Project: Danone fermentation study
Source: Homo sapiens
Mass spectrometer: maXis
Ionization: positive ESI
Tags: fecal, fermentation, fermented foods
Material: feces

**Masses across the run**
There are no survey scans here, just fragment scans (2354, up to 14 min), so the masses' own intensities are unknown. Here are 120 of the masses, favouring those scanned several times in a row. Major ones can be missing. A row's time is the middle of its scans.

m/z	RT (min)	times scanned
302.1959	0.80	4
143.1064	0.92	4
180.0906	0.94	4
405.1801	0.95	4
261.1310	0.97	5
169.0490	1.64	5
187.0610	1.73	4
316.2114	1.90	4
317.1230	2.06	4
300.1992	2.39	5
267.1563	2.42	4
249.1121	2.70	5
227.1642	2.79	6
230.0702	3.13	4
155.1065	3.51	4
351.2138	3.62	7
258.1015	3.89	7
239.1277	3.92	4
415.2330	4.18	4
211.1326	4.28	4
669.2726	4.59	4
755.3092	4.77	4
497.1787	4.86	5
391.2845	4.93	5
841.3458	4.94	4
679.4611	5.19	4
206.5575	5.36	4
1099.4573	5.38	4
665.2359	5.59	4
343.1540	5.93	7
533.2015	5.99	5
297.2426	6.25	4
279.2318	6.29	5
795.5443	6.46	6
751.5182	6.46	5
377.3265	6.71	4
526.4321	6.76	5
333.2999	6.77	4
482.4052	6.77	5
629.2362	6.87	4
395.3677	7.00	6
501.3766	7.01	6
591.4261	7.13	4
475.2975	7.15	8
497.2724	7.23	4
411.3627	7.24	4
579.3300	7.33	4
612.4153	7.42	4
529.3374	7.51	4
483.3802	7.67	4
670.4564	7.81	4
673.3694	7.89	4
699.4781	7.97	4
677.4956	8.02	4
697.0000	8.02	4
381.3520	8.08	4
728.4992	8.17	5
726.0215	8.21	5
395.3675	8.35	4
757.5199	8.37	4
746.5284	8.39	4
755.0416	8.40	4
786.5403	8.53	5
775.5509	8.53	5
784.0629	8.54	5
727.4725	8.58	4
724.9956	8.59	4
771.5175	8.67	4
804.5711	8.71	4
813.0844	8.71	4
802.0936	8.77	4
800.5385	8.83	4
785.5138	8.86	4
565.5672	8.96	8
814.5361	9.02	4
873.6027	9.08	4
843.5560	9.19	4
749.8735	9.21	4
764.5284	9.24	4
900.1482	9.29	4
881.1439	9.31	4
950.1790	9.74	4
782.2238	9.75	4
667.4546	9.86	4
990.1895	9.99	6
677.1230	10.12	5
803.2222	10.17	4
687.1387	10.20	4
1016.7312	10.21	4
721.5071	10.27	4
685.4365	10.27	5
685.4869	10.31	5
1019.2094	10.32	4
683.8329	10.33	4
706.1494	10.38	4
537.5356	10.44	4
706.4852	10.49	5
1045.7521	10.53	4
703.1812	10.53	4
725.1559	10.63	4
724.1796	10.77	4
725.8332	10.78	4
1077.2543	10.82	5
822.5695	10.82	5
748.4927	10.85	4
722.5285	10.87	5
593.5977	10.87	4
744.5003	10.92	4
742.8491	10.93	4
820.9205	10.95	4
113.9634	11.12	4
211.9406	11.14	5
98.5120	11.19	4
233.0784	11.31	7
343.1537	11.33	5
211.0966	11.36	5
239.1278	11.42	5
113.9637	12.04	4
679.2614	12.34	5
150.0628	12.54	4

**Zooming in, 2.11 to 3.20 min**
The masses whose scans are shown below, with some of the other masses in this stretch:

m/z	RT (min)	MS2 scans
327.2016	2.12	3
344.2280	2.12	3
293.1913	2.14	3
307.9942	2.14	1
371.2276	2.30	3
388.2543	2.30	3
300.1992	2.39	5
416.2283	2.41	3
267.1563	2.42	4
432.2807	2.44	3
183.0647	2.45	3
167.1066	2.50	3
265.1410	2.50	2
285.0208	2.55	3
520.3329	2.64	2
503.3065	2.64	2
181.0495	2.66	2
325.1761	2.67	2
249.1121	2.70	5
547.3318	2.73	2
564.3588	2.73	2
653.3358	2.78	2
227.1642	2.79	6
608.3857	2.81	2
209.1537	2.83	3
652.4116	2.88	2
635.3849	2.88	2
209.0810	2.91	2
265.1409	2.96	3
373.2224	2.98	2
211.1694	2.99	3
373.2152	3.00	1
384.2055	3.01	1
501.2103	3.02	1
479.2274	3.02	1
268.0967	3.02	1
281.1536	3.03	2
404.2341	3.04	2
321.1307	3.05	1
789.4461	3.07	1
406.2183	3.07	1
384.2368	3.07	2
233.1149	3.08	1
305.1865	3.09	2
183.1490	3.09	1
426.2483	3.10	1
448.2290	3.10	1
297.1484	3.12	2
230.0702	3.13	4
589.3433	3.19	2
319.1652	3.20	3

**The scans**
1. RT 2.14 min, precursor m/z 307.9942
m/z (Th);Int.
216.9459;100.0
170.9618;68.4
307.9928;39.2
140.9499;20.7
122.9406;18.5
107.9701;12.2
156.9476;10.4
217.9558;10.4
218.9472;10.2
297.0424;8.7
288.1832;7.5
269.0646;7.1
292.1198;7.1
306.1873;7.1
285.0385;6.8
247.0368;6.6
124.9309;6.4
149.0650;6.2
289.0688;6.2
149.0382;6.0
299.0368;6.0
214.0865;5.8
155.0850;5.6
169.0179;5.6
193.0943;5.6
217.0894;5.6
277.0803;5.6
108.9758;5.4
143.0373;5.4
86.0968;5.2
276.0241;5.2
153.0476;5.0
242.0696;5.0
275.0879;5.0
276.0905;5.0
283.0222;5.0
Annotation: Small ions: 86.0968 C5H12N+. Formula: undetermined. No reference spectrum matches.

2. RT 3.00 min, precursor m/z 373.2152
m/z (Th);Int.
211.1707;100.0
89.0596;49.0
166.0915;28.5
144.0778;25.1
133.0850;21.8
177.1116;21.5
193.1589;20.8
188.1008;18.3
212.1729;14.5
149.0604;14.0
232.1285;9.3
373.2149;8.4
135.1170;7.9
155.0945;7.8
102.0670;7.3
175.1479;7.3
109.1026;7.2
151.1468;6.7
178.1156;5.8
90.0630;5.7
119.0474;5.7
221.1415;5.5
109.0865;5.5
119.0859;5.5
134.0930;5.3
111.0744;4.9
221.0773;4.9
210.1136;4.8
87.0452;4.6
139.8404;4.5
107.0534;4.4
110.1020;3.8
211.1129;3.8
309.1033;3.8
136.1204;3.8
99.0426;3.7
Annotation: Small ions: 135.1170 C10H15+, 119.0859 C9H11+, 89.0596 C4H9O2+. Often a marker: 89.0596 (polyethylene glycol unit); isomers are possible. Formula: undetermined. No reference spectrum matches.

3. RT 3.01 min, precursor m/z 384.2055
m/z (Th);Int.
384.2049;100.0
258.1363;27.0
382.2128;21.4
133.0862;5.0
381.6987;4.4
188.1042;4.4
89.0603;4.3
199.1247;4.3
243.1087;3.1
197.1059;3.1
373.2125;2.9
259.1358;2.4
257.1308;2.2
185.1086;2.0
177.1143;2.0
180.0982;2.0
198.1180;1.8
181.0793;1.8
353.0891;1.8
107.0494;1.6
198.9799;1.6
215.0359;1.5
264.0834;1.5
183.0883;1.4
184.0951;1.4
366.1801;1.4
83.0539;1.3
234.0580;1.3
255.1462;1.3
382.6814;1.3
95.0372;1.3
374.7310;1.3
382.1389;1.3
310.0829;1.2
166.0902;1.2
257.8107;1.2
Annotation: Small ions: 133.0862 C6H13O3+, 107.0494 C7H7O+, 89.0603 C4H9O2+. Often a marker: 133.0862 (polyethylene glycol unit), 89.0603 (polyethylene glycol unit); isomers are possible. Formula: undetermined. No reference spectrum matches.

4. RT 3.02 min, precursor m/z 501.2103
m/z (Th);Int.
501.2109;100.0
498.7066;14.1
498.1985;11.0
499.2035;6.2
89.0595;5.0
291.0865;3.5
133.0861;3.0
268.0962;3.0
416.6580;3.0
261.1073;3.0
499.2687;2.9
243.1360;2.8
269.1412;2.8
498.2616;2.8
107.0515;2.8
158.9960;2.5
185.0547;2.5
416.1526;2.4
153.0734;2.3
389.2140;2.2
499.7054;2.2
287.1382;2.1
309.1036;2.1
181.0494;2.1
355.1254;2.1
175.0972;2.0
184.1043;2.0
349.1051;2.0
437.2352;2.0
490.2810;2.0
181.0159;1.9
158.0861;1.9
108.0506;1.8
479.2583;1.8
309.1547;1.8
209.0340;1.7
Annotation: Tentative composition C25H34NaO9+. This scan alone may not settle the call.

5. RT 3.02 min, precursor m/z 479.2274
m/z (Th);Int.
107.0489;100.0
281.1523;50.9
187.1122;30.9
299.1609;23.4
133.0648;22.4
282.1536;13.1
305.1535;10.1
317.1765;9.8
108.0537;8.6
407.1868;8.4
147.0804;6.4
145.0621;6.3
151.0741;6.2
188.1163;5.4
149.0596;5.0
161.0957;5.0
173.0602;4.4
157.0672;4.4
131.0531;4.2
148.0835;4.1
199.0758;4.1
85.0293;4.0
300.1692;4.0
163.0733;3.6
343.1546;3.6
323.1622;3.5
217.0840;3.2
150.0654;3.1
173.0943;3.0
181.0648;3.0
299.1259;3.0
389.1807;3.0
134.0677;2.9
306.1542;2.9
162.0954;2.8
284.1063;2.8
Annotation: Tentatively OCC1OC(OC(CCc2ccc(O)cc2)CC(O)CCc2ccc(O)cc2)C(O)C(O)C1O or a related isomer (C25H34O9, [M+H]+). Estimated probability 0.52.
Fragment ions:
- 85.0293 C4H5O2+
- 107.0489 C7H7O+
- 133.0648 C9H9O+
- 147.0804 C10H11O+
- 149.0596 C9H9O2+
- 161.0957 C11H13O+
- 173.0602 C11H9O2+
- 187.1122 C13H15O+
- 199.0758 C13H11O2+
- 281.1523 C19H21O2+
- 317.1765 C19H25O4+
- 407.1868 C25H27O5+
Candidates for C25H34O9 [M+H]+, with the chance of each:
- OCC1OC(OC(CCc2ccc(O)cc2)CC(O)CCc2ccc(O)cc2)C(O)C(O)C1O: 0.32
- OCC1OC(OC(CCc2ccc(O)cc2)C(O)CCCc2ccc(O)cc2)C(O)C(O)C1O: 0.04
- not listed: 0.64

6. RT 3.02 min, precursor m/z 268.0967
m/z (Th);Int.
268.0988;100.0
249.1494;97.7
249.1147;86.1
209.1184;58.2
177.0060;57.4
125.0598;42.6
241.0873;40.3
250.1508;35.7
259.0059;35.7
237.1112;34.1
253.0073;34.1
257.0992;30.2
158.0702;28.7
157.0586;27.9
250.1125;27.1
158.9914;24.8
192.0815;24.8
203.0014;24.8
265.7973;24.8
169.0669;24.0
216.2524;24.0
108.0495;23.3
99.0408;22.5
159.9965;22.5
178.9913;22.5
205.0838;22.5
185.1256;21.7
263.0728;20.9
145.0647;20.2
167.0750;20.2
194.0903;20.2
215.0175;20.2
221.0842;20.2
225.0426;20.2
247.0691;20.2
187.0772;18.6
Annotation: Tentative composition C16H14NO3+. This scan alone may not settle the call.

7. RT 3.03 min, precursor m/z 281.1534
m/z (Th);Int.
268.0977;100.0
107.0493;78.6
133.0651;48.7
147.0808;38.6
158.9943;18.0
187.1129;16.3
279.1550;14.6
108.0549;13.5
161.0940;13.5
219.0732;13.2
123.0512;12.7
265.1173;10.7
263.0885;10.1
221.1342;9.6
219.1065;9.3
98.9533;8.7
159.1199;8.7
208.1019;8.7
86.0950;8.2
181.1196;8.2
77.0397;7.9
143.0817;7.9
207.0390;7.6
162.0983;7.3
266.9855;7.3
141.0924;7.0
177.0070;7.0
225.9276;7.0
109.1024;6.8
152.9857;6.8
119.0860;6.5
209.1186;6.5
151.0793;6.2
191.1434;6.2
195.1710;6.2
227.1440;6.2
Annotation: Tentative composition C19H21O2+.

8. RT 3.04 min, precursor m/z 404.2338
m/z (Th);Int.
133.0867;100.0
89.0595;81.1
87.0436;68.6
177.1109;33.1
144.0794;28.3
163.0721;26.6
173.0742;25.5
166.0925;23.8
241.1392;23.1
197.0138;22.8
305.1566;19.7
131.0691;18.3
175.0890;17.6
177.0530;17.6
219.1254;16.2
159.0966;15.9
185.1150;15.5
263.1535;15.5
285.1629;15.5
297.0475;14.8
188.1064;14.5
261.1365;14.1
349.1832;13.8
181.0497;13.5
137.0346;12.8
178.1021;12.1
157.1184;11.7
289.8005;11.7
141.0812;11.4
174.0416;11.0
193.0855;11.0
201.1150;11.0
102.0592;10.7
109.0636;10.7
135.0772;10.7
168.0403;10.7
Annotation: Small ions: 133.0867 C6H13O3+, 89.0595 C4H9O2+, 87.0436 C4H7O2+. Often a marker: 133.0867 (polyethylene glycol unit), 89.0595 (polyethylene glycol unit); isomers are possible. Formula: undetermined. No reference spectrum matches.

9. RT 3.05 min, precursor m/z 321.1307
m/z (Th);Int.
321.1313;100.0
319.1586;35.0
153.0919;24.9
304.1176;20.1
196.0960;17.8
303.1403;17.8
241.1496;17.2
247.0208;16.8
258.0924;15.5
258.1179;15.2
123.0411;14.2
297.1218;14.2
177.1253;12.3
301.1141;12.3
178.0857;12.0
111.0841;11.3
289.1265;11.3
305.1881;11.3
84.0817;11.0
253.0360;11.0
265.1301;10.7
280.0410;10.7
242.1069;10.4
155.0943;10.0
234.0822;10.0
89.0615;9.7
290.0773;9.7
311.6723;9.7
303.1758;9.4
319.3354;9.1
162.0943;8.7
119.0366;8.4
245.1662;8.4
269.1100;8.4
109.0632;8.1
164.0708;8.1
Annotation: Small ions: 153.0919 C9H13O2+, 84.0817 C5H10N+. Often a marker: 84.0817 (lysine or pipecolate immonium); isomers are possible. Formula: undetermined. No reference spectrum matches.

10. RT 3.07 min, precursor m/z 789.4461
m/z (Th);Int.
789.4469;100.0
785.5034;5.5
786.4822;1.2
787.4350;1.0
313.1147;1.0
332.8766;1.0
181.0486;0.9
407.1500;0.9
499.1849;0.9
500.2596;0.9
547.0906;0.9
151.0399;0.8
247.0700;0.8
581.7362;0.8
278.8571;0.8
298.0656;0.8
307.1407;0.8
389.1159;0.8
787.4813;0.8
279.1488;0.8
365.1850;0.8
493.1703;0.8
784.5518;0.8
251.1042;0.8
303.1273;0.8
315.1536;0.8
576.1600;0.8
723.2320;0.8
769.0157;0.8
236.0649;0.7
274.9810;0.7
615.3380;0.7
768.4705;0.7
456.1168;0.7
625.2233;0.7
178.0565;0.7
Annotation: Tentative composition C34H70NaO18+. Another ion of the same compound would help confirm this.

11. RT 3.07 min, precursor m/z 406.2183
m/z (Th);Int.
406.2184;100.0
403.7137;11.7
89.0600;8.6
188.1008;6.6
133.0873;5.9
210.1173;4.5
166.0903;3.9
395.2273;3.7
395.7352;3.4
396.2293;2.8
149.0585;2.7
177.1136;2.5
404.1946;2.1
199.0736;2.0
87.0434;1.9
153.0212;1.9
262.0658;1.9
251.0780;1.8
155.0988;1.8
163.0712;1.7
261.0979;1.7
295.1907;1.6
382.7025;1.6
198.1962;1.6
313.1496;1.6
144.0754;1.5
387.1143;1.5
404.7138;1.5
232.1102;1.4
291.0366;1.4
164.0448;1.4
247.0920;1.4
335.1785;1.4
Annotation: Tentative composition C20H33NNaO6+. Another ion of the same compound would help confirm this.

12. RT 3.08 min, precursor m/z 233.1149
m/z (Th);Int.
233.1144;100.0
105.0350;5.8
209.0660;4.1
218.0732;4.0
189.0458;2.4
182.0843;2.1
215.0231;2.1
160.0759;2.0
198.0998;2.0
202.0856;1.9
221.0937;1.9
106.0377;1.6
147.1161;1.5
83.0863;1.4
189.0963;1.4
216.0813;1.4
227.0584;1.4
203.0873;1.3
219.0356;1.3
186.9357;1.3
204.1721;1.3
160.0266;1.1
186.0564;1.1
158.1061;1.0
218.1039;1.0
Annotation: Tentative composition C12H18NaO3+. This scan alone may not settle the call.

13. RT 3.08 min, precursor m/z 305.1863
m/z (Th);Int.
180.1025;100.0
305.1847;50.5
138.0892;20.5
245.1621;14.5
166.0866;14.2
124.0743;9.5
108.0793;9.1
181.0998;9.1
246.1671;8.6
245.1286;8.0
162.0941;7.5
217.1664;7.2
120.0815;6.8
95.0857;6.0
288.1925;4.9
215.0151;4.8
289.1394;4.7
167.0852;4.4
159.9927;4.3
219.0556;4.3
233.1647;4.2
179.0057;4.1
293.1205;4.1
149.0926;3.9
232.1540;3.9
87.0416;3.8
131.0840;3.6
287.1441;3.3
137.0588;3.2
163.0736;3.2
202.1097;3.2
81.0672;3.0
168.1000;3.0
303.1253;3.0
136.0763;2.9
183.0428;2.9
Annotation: Ion C17H25N2O3+, likely [M+H]+ of C17H24N2O3; structure open. This scan alone may not settle the call. Estimated probability 0.75.
Fragment ions:
- 95.0857 C7H11+
- 120.0815 C8H10N+
- 166.0866 C9H12NO2+
- 167.0852 C13H11+
- 180.1025 C10H14NO2+
- 233.1647 C14H21N2O+
- 245.1286 C14H17N2O2+
- 305.1847 precursor

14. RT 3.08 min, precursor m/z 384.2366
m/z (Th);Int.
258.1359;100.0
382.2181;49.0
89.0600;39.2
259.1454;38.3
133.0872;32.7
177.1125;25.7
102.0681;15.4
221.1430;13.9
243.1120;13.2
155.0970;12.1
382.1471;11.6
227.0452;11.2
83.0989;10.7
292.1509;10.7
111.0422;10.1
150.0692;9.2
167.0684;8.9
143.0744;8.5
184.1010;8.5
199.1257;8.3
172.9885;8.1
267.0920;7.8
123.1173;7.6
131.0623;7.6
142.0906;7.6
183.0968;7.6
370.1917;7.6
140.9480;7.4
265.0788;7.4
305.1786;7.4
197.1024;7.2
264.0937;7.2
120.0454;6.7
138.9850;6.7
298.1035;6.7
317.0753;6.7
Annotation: Tentative composition C20H34NO6+. This scan alone may not settle the call.

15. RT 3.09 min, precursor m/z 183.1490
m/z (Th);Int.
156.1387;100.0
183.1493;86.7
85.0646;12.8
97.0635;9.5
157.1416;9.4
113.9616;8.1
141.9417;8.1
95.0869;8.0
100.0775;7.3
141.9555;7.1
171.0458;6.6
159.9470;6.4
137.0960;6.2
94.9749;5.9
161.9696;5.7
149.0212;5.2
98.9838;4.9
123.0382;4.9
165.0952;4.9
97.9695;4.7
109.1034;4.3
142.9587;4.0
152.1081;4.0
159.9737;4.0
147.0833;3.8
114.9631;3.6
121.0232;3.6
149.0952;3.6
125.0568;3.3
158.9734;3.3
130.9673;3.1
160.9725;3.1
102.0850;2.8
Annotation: Ion C10H19N2O+, likely [M+H]+ of C10H18N2O; structure open. Estimated probability 0.82.
Fragment ions:
- 85.0646 C5H9O+
- 137.0960 C9H13O+
- 156.1387 C9H18NO+
- 183.1493 precursor

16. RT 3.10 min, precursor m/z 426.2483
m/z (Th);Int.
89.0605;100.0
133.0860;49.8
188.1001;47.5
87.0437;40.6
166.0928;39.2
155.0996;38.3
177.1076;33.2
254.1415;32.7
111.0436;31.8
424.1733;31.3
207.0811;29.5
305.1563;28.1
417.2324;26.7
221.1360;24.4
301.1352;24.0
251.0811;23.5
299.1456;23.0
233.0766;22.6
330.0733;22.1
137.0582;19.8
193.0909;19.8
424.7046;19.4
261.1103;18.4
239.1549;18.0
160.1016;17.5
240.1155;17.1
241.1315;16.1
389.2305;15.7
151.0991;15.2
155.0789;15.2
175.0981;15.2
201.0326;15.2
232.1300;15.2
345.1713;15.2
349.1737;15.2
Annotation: Tentative composition C22H36NO7+.

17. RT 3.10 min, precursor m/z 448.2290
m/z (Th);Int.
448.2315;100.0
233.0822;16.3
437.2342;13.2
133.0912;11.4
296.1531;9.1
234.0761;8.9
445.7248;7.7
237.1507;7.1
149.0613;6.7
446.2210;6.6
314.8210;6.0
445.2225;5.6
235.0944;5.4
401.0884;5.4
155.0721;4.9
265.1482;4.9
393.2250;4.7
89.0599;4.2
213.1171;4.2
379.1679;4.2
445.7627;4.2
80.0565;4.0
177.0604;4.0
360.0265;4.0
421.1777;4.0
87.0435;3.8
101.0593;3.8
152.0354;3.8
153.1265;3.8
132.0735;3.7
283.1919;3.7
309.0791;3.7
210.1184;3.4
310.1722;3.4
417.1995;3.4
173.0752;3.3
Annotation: Tentative composition C22H35NNaO7+. Another ion of the same compound would help confirm this.

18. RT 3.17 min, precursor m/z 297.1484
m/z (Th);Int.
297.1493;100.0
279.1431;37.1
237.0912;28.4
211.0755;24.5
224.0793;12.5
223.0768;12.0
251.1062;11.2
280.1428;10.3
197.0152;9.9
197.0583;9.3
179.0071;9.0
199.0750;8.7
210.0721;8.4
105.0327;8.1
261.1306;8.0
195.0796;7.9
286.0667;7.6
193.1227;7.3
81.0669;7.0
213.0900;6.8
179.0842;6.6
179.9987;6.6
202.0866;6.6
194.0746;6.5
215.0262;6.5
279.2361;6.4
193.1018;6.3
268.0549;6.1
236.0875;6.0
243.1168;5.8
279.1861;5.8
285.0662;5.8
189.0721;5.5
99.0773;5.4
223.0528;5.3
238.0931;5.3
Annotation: Ion formula C19H21O3+; adduct and structure open.

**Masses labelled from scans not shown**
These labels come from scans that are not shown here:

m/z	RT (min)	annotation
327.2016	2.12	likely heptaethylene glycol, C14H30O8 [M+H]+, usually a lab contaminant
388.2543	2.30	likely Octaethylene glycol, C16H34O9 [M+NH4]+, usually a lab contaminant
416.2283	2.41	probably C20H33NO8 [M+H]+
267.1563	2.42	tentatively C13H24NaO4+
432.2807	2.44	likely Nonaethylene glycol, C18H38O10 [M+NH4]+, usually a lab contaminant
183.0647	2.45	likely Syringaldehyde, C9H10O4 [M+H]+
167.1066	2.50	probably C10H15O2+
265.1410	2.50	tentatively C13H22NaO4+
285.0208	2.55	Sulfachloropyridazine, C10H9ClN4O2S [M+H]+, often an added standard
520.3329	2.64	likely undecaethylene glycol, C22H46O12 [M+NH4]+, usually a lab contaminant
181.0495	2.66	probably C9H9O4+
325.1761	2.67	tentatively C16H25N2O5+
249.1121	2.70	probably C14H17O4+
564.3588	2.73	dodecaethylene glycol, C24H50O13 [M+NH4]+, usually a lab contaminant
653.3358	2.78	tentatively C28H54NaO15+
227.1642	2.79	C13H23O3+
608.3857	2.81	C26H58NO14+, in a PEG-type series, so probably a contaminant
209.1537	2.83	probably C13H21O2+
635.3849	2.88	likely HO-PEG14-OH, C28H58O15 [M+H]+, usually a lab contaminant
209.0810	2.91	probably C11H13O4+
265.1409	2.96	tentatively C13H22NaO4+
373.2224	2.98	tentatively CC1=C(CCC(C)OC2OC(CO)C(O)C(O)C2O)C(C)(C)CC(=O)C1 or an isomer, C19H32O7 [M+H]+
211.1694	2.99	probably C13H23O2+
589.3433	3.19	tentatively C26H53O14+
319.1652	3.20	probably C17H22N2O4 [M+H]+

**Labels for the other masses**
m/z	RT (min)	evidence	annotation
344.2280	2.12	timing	probably [M+NH4]+ of the molecule that gives 327.2016 (likely heptaethylene glycol), usually a lab contaminant
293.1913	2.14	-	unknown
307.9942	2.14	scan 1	unknown
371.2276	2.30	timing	probably [M+H]+ of the molecule that gives 388.2543 (likely Octaethylene glycol), usually a lab contaminant
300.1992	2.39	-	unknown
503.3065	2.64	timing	probably [M+H]+ of the molecule that gives 520.3329 (likely undecaethylene glycol), usually a lab contaminant
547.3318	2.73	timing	probably [M+H]+ of the molecule that gives 564.3588 (dodecaethylene glycol), usually a lab contaminant
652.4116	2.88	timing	probably [M+NH4]+ of the molecule that gives 635.3849 (likely HO-PEG14-OH), usually a lab contaminant
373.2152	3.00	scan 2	unknown
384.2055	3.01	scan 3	unknown
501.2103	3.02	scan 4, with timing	probably [M+Na]+ of the molecule that gives 479.2274 (C25H34O9)
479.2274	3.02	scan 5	tentatively OCC1OC(OC(CCc2ccc(O)cc2)CC(O)CCc2ccc(O)cc2)C(O)C(O)C1O or an isomer, C25H34O9 [M+H]+
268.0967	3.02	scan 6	tentatively C16H14NO3+
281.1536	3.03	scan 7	tentatively C19H21O2+
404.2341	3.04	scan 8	unknown
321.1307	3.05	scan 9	unknown
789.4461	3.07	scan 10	tentatively C34H70NaO18+
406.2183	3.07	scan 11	tentatively C20H33NNaO6+
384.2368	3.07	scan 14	tentatively C20H34NO6+, in a PEG-type series, so probably a contaminant
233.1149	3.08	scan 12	tentatively C12H18NaO3+
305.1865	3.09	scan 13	probably C17H24N2O3 [M+H]+
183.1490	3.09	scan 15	probably C10H18N2O [M+H]+
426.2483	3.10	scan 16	tentatively C22H36NO7+
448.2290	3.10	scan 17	tentatively C22H35NNaO7+
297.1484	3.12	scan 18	probably C19H21O3+
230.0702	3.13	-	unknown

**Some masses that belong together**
- At 2.12 min, 2 masses probably come from one molecule, likely heptaethylene glycol (C14H30O8), usually a lab contaminant: 327.2016 [M+H]+ and 344.2280 [M+NH4]+.
- At 2.30 min, 2 masses probably come from one molecule, likely Octaethylene glycol (C16H34O9), usually a lab contaminant: 388.2543 [M+NH4]+ and 371.2276 [M+H]+.
- At 2.64 min, 2 masses probably come from one molecule, likely undecaethylene glycol (C22H46O12), usually a lab contaminant: 520.3329 [M+NH4]+ and 503.3065 [M+H]+.
- At 2.73 min, 2 masses probably come from one molecule, dodecaethylene glycol (C24H50O13), usually a lab contaminant: 564.3588 [M+NH4]+ and 547.3318 [M+H]+.
- At 2.88 min, 2 masses probably come from one molecule, likely HO-PEG14-OH (C28H58O15), usually a lab contaminant: 635.3849 [M+H]+ and 652.4116 [M+NH4]+.
- At 3.02 min, 2 masses probably come from one molecule, tentatively OCC1OC(OC(CCc2ccc(O)cc2)CC(O)CCc2ccc(O)cc2)C(O)C(O)C1O or an isomer (C25H34O9): 479.2274 [M+H]+ and 501.2103 [M+Na]+.